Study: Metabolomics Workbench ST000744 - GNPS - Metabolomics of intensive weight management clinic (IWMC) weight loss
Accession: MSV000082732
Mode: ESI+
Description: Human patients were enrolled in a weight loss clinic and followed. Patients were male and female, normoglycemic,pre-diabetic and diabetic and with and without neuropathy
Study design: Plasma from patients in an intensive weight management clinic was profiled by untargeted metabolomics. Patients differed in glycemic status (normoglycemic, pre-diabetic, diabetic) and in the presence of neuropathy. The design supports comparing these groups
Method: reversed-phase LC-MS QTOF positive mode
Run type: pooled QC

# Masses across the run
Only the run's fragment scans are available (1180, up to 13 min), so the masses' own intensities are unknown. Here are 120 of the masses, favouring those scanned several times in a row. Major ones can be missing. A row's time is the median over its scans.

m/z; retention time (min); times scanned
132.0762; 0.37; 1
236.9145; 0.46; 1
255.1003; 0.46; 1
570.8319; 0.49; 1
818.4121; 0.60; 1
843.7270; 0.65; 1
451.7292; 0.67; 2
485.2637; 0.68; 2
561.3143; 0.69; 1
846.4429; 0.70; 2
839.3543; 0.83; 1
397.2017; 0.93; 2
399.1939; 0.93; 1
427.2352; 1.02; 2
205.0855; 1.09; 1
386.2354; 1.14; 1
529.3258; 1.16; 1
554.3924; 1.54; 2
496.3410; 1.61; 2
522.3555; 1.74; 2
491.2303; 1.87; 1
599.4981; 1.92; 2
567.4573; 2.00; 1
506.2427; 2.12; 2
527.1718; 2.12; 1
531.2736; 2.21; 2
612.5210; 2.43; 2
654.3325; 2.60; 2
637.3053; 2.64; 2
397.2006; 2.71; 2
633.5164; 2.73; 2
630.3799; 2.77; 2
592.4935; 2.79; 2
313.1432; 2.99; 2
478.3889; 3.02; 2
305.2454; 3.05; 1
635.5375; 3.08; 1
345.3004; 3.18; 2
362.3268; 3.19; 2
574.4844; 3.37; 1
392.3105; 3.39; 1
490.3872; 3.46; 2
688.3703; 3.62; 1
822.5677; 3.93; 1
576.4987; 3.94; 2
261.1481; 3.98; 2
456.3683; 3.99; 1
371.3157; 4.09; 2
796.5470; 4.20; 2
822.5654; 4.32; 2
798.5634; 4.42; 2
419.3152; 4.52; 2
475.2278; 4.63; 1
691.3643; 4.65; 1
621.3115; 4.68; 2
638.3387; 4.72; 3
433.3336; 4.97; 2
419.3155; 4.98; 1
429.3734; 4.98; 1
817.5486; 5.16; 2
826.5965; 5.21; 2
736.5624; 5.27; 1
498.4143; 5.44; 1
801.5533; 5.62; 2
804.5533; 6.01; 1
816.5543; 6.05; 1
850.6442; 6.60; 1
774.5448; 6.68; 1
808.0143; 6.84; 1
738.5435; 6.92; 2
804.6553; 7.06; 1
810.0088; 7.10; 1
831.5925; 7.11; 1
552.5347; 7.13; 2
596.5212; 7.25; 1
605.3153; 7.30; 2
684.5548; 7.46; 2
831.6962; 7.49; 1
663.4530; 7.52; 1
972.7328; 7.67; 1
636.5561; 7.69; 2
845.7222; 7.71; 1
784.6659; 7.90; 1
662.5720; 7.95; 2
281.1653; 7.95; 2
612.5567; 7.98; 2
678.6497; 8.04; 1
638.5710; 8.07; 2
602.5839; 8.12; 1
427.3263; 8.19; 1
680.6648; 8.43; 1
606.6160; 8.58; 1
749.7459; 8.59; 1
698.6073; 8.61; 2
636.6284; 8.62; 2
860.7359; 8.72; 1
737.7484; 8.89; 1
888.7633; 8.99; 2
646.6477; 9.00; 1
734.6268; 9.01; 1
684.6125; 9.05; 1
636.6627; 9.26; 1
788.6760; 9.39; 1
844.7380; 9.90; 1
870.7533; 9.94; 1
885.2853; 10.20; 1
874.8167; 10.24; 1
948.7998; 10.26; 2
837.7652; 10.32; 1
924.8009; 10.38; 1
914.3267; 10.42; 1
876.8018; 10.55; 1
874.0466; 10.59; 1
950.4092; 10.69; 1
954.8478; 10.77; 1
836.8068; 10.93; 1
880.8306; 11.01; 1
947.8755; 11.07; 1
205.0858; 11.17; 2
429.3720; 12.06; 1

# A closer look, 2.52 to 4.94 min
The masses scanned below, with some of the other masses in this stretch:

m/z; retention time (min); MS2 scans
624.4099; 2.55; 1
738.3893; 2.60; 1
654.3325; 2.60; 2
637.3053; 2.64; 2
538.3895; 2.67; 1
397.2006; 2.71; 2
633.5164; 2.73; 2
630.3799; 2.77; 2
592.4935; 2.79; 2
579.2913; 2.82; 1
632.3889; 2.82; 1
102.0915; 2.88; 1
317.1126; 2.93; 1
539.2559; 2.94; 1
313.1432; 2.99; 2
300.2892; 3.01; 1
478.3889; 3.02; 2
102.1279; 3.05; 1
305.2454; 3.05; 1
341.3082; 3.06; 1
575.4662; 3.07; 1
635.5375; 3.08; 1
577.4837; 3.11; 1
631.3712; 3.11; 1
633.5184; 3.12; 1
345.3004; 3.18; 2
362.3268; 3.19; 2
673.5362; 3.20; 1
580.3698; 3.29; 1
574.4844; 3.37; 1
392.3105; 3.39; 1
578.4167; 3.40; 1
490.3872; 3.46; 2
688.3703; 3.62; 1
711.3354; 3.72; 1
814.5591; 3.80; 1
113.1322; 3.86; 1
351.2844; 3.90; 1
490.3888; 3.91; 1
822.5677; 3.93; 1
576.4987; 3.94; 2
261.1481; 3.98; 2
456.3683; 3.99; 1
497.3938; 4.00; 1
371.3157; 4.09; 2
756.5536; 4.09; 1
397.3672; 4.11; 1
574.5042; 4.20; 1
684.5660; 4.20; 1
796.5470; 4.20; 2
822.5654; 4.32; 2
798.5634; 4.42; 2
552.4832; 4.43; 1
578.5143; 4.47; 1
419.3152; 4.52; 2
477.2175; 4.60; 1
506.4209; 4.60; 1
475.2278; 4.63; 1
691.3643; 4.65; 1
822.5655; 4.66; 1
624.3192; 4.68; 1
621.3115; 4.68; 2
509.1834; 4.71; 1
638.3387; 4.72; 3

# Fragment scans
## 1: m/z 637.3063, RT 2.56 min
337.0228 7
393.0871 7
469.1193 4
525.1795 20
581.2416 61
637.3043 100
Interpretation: Tentative composition C33H51O8P2+. Another ion of the same compound would help confirm this.
Peaks:
- 337.0228 = C11H15O8P2+
- 393.0871 = C15H23O8P2+
- 469.1193 = C21H27O8P2+
- 525.1795 = C25H35O8P2+
- 581.2416 = C29H43O8P2+ loss of C4H8
- 637.3043 = C33H51O8P2+ precursor

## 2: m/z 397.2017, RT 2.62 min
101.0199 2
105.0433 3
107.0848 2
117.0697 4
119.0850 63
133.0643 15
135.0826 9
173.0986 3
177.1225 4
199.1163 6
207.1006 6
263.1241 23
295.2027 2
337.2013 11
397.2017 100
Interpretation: Composition C24H29O5+; not identified further.
Peaks:
- 117.0697 = C9H9+
- 119.0850 = C9H11+
- 133.0643 = C9H9O+
- 207.1006 = C12H15O3+
- 397.2017 = C24H29O5+ precursor
Chance of each structure for C24H30O6 [M+H-H2O]+:
- Dimethyldibenzylidene sorbitol, Cc1ccc(C2OC3COC(c4ccc(C)c(C)c4)OC3C(C(O)CO)O2)cc1C (0.21)
- Cc1ccc(C)c(C2OC3COC(c4cc(C)ccc4C)OC3C(C(O)CO)O2)c1 (0.04)
- other (0.75)

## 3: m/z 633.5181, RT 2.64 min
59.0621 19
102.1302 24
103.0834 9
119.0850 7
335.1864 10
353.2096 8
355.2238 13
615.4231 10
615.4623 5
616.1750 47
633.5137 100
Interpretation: Tentative composition C38H69N2O5+. Another ion of the same compound would help confirm this.

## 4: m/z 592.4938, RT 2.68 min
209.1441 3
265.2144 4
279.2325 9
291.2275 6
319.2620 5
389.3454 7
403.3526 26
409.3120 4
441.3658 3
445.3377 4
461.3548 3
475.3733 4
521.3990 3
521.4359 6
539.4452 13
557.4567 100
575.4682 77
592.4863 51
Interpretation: Precursor loses NH3 to 575.4682, H2O + NH3 to 557.4567.

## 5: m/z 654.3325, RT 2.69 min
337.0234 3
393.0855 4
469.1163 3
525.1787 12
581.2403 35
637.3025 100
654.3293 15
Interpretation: Tentatively CC(C)(C)c1ccc(OP2(=O)OCC3(CO2)COP(=O)(Oc2ccc(C(C)(C)C)cc2C(C)(C)C)OC3)c(C(C)(C)C)c1 (C33H50O8P2, [M+NH4]+).
Peaks:
- 393.0855 = C15H23O8P2+
- 525.1787 = C25H35O8P2+
- 581.2403 = C29H43O8P2+ loss of C4H11N
- 637.3025 = C33H51O8P2+ loss of NH3
- 654.3293 = C33H54NO8P2+ precursor
Chance of each structure for C33H50O8P2 [M+NH4]+:
- CC(C)(C)c1ccc(OP2(=O)OCC3(CO2)COP(=O)(Oc2ccc(C(C)(C)C)cc2C(C)(C)C)OC3)c(C(C)(C)C)c1 (0.63)
- other (0.37)

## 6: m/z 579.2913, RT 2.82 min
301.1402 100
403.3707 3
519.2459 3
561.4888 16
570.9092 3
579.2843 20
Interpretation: Tentative composition C32H44NaO8+. This scan alone may not settle the call.
Peaks:
- 301.1402 = C16H22NaO4+

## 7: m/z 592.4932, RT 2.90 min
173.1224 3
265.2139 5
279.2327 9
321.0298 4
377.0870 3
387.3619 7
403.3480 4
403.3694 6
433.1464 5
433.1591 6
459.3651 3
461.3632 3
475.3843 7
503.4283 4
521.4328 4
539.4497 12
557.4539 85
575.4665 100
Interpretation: Ion C36H66NO5+, likely [M+NH4]+ of C36H62O5; structure open.
Peaks:
- 279.2327 = C18H31O2+
- 387.3619 = C27H47O+
- 557.4539 = C36H61O4+ loss of H2O + NH3
- 575.4665 = C36H63O5+ loss of NH3

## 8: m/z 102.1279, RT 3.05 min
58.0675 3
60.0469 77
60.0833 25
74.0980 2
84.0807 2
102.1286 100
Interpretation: Tentative composition C6H16N+.

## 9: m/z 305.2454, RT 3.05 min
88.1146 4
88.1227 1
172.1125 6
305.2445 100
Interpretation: Composition C18H34NaO2+; not identified further. Another ion of the same compound would help confirm this.

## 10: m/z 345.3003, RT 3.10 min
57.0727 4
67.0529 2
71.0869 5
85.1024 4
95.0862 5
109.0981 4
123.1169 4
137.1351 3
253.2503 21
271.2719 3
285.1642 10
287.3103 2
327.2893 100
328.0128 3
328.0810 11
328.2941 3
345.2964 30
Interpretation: A weak lead: MG 17:0, C20H40O4, [M+H]+. This scan alone may not settle the call.
Peaks:
- 95.0862 = C7H11+
- 123.1169 = C9H15+
- 327.2893 = C20H39O3+ loss of H2O
- 345.2964 = C20H41O4+ precursor

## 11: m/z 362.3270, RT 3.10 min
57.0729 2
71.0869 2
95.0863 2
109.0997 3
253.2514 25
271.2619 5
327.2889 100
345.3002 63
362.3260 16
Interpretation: Comes out with scan 10, and together they fit one molecule, C20H40O4, as [M+H]+ there and [M+NH4]+ here. Probably MG 17:0, C20H40O4, as [M+NH4]+.
Peaks:
- 253.2514 = C17H33O+
- 271.2619 = C17H35O2+ loss of C3H9NO2
- 327.2889 = C20H39O3+ loss of H2O + NH3
- 345.3002 = C20H41O4+ loss of NH3
- 362.3260 = C20H44NO4+ precursor

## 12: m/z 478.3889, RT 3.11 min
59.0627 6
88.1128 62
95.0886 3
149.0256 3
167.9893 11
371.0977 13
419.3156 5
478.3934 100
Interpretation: Tentative formulas, best first: C29H52NO4+ 0.54. If right, neutral C29H51NO4, [M+H]+. Assuming C29H52NO4+: fragments: 419.3156 C26H43O4+, 88.1128 C5H14N+.

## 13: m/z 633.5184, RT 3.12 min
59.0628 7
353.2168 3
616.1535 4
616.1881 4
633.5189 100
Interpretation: Tentative composition C38H69N2O5+. Another ion of the same compound would help confirm this.

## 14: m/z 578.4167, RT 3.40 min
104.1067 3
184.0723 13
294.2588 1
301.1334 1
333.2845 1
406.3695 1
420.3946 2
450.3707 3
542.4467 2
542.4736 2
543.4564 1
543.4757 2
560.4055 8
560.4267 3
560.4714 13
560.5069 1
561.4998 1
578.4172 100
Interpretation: Lipid: LPC 22:1 (C30H60NO7P, [M+H]+).
Peaks:
- 104.1067 = C5H14NO+
- 184.0723 = C5H15NO4P+
- 406.3695 = C26H48NO2+
- 450.3707 = C24H53NO4P+
- 560.4055 = C30H59NO6P+ loss of H2O
- 578.4172 = C30H61NO7P+ precursor

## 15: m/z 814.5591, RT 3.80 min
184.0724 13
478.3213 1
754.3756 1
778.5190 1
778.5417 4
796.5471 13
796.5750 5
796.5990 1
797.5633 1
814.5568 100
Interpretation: Tentative composition C44H81NO10P+. Class: Glycerophospholipids.
Peaks:
- 184.0724 = C5H15NO4P+
- 796.5471 = C44H79NO9P+ loss of H2O
- 814.5568 = C44H81NO10P+ precursor

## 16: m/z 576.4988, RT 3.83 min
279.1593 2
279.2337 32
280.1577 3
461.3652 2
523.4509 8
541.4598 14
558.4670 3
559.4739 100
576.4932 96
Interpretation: Precursor loses NH3 to 559.4739, H2O + NH3 to 541.4598.

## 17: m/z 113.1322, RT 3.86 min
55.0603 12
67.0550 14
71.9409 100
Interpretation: Tentative composition C8H17+.

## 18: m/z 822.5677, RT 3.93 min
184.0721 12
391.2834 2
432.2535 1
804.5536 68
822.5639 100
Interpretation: Ion C46H81NO9P+, likely [M+H]+ of C46H80NO9P; structure open. Class: Glycerophospholipids.
Peaks:
- 184.0721 = C5H15NO4P+
- 804.5536 = C46H79NO8P+ loss of H2O
- 822.5639 = C46H81NO9P+ precursor

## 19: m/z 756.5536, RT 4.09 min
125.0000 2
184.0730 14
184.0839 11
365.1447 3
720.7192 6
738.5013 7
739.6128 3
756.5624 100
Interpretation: Fragments are those of a phosphatidylcholine. Mass fits PC 34:3, C42H78NO8P, as [M+H]+.
Peaks:
- 125.0000 = C2H6O4P+
- 184.0730 = C5H15NO4P+

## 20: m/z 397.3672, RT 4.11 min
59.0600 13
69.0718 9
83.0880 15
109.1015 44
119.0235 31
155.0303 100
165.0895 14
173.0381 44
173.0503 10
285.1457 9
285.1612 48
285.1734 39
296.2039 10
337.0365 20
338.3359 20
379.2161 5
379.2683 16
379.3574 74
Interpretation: Tentative composition C25H49O3+.

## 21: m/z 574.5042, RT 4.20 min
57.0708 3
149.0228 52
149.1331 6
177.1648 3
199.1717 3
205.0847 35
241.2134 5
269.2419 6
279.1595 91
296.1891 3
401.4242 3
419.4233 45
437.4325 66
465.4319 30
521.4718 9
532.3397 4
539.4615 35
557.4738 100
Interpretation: Ion C33H68NO6+; neutral C33H64O6, RDBE 2; structure open.
Peaks:
- 149.1331 = C11H17+
- 437.4325 = C29H57O2+
- 465.4319 = C30H57O3+
- 557.4738 = C33H65O6+ loss of NH3

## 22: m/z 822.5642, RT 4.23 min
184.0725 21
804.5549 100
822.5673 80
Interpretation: Probably PC 38:6;O, C46H80NO9P, as [M+H]+.
Peaks:
- 184.0725 = C5H15NO4P+
- 804.5549 = C46H79NO8P+ loss of H2O
- 822.5673 = C46H81NO9P+ precursor

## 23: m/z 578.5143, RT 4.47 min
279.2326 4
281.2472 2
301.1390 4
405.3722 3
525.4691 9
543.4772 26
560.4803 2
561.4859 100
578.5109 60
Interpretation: Ion C36H68NO4+, likely [M+NH4]+ of C36H64O4; structure open. Class: Fatty Acyls.
Peaks:
- 543.4772 = C36H63O3+ loss of H2O + NH3
- 561.4859 = C36H65O4+ loss of NH3
- 578.5109 = C36H68NO4+ precursor

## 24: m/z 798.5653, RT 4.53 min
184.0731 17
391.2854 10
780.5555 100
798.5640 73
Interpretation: Ion C44H81NO9P+, likely [M+H]+ of C44H80NO9P; structure open. Class: Glycerophospholipids.
Peaks:
- 184.0731 = C5H15NO4P+
- 391.2854 = C24H39O4+
- 780.5555 = C44H79NO8P+ loss of H2O
- 798.5640 = C44H81NO9P+ precursor

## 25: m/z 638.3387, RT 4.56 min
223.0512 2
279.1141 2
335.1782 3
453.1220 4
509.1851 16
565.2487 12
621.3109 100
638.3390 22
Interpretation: Tentative composition C33H54NO7P2+.
Peaks:
- 453.1220 = C21H27O7P2+
- 509.1851 = C25H35O7P2+
- 565.2487 = C29H43O7P2+ loss of C4H11N
- 621.3109 = C33H51O7P2+ loss of NH3
- 638.3390 = C33H54NO7P2+ precursor
Chance of each structure for C33H50O7P2 [M+NH4]+:
- CC(C)(C)c1ccc(OP2OCC3(CO2)COP(=O)(Oc2ccc(C(C)(C)C)cc2C(C)(C)C)OC3)c(C(C)(C)C)c1 (0.39)
- other (0.61)

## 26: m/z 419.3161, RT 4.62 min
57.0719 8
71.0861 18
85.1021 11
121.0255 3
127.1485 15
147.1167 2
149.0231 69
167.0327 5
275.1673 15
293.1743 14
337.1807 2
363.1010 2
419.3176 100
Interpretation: Ion C26H43O4+, likely [M+H]+ of C26H42O4; structure open. This scan alone may not settle the call.
Peaks:
- 71.0861 = C5H11+
- 85.1021 = C6H13+
- 127.1485 = C9H19+
- 149.0231 = C8H5O3+
- 167.0327 = C8H7O4+
- 293.1743 = C17H25O4+
- 419.3176 = C26H43O4+ precursor
Chance of each structure for C26H42O4 [M+H]+:
- Diisononyl phthalate, CC(C)CCCCCCOC(=O)c1ccccc1C(=O)OCCCCCCC(C)C (0.06)
- Bis(3,5,5-trimethylhexyl) phthalate, CC(CCOC(=O)c1ccccc1C(=O)OCCC(C)CC(C)(C)C)CC(C)(C)C (0.04)
- bis(4,6-dimethylheptyl) benzene-1,2-dicarboxylate, CC(C)CC(C)CCCOC(=O)c1ccccc1C(=O)OCCCC(C)CC(C)C (0.04)
- bis(4,5-dimethylheptyl) benzene-1,2-dicarboxylate, CCC(C)C(C)CCCOC(=O)c1ccccc1C(=O)OCCCC(C)C(C)CC (0.03)
- other (0.83)

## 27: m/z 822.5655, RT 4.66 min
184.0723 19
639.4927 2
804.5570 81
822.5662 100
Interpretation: Probably PC 38:6;O, C46H80NO9P, as [M+H]+.
Peaks:
- 184.0723 = C5H15NO4P+
- 804.5570 = C46H79NO8P+ loss of H2O
- 822.5662 = C46H81NO9P+ precursor

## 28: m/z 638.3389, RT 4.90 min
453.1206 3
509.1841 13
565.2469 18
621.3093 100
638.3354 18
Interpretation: Tentative composition C33H54NO7P2+.
Peaks:
- 509.1841 = C25H35O7P2+
- 565.2469 = C29H43O7P2+ loss of C4H11N
- 621.3093 = C33H51O7P2+ loss of NH3
- 638.3354 = C33H54NO7P2+ precursor
Chance of each structure for C33H50O7P2 [M+NH4]+:
- CC(C)(C)c1ccc(OP2OCC3(CO2)COP(=O)(Oc2ccc(C(C)(C)C)cc2C(C)(C)C)OC3)c(C(C)(C)C)c1 (0.39)
- other (0.61)

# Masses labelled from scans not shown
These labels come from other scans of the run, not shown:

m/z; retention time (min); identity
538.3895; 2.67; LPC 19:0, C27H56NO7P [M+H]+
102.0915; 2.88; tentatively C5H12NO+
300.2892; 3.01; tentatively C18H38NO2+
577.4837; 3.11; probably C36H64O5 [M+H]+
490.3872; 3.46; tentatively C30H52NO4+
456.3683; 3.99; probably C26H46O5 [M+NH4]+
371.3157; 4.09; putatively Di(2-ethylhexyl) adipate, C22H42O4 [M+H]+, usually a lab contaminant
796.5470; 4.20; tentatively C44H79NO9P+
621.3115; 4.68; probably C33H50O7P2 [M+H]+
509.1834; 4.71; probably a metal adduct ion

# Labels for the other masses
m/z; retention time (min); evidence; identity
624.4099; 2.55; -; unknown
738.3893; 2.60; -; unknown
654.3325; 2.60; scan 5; tentatively CC(C)(C)c1ccc(OP2(=O)OCC3(CO2)COP(=O)(Oc2ccc(C(C)(C)C)cc2C(C)(C)C)OC3)c(C(C)(C)C)c1, C33H50O8P2 [M+NH4]+, usually a lab contaminant
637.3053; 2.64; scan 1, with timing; probably [M+H]+ of the molecule that gives 654.3325 (C33H50O8P2), usually a lab contaminant
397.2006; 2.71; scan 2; C24H29O5+
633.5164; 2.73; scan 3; tentatively C38H69N2O5+
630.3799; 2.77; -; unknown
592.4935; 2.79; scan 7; probably C36H62O5 [M+NH4]+
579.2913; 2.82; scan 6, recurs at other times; tentatively C32H44NaO8+ (perhaps background, or a peak's tail)
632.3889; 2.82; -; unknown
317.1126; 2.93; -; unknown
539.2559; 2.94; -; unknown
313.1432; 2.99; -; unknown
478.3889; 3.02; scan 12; unknown
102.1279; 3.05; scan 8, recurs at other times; tentatively C6H16N+ (perhaps background, or a peak's tail)
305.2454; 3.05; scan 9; probably C18H34NaO2+
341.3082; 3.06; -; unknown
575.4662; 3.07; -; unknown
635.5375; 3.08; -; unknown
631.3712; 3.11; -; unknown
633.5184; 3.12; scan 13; tentatively C38H69N2O5+
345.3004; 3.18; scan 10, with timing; probably [M+H]+ of the molecule that gives 362.3268 (likely MG 17:0)
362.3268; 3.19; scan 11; likely MG 17:0, C20H40O4 [M+NH4]+
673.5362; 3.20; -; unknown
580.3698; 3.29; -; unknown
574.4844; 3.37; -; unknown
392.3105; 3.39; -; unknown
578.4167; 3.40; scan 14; LPC 22:1, C30H60NO7P [M+H]+
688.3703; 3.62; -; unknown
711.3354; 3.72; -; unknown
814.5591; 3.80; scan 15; tentatively C44H81NO10P+
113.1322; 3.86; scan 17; tentatively C8H17+
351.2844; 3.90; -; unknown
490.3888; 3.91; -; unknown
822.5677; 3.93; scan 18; probably C46H80NO9P [M+H]+
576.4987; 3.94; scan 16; unknown
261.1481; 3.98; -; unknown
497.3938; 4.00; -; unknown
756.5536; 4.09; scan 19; PC 34:3, C42H78NO8P [M+H]+
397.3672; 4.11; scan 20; tentatively C25H49O3+
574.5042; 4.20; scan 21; C33H68NO6+
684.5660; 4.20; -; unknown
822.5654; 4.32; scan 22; likely PC 38:6;O, C46H80NO9P [M+H]+
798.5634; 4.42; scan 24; probably C44H80NO9P [M+H]+
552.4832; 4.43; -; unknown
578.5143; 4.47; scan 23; probably C36H64O4 [M+NH4]+
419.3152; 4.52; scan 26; probably C26H42O4 [M+H]+
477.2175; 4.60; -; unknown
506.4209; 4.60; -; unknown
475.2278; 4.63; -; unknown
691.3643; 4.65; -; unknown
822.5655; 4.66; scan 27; likely PC 38:6;O, C46H80NO9P [M+H]+
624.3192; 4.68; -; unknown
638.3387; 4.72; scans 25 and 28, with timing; probably [M+NH4]+ of the molecule that gives 621.3115 (C33H50O7P2)

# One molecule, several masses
- At 2.60 min, 2 masses probably come from one molecule, tentatively CC(C)(C)c1ccc(OP2(=O)OCC3(CO2)COP(=O)(Oc2ccc(C(C)(C)C)cc2C(C)(C)C)OC3)c(C(C)(C)C)c1 (C33H50O8P2), usually a lab contaminant: 654.3325 [M+NH4]+ and 637.3053 [M+H]+.
- At 3.19 min, 2 masses probably come from one molecule, likely MG 17:0 (C20H40O4): 362.3268 [M+NH4]+ and 345.3004 [M+H]+.
- At 4.68 min, 2 masses probably come from one molecule, C33H50O7P2: 621.3115 [M+H]+ and 638.3387 [M+NH4]+.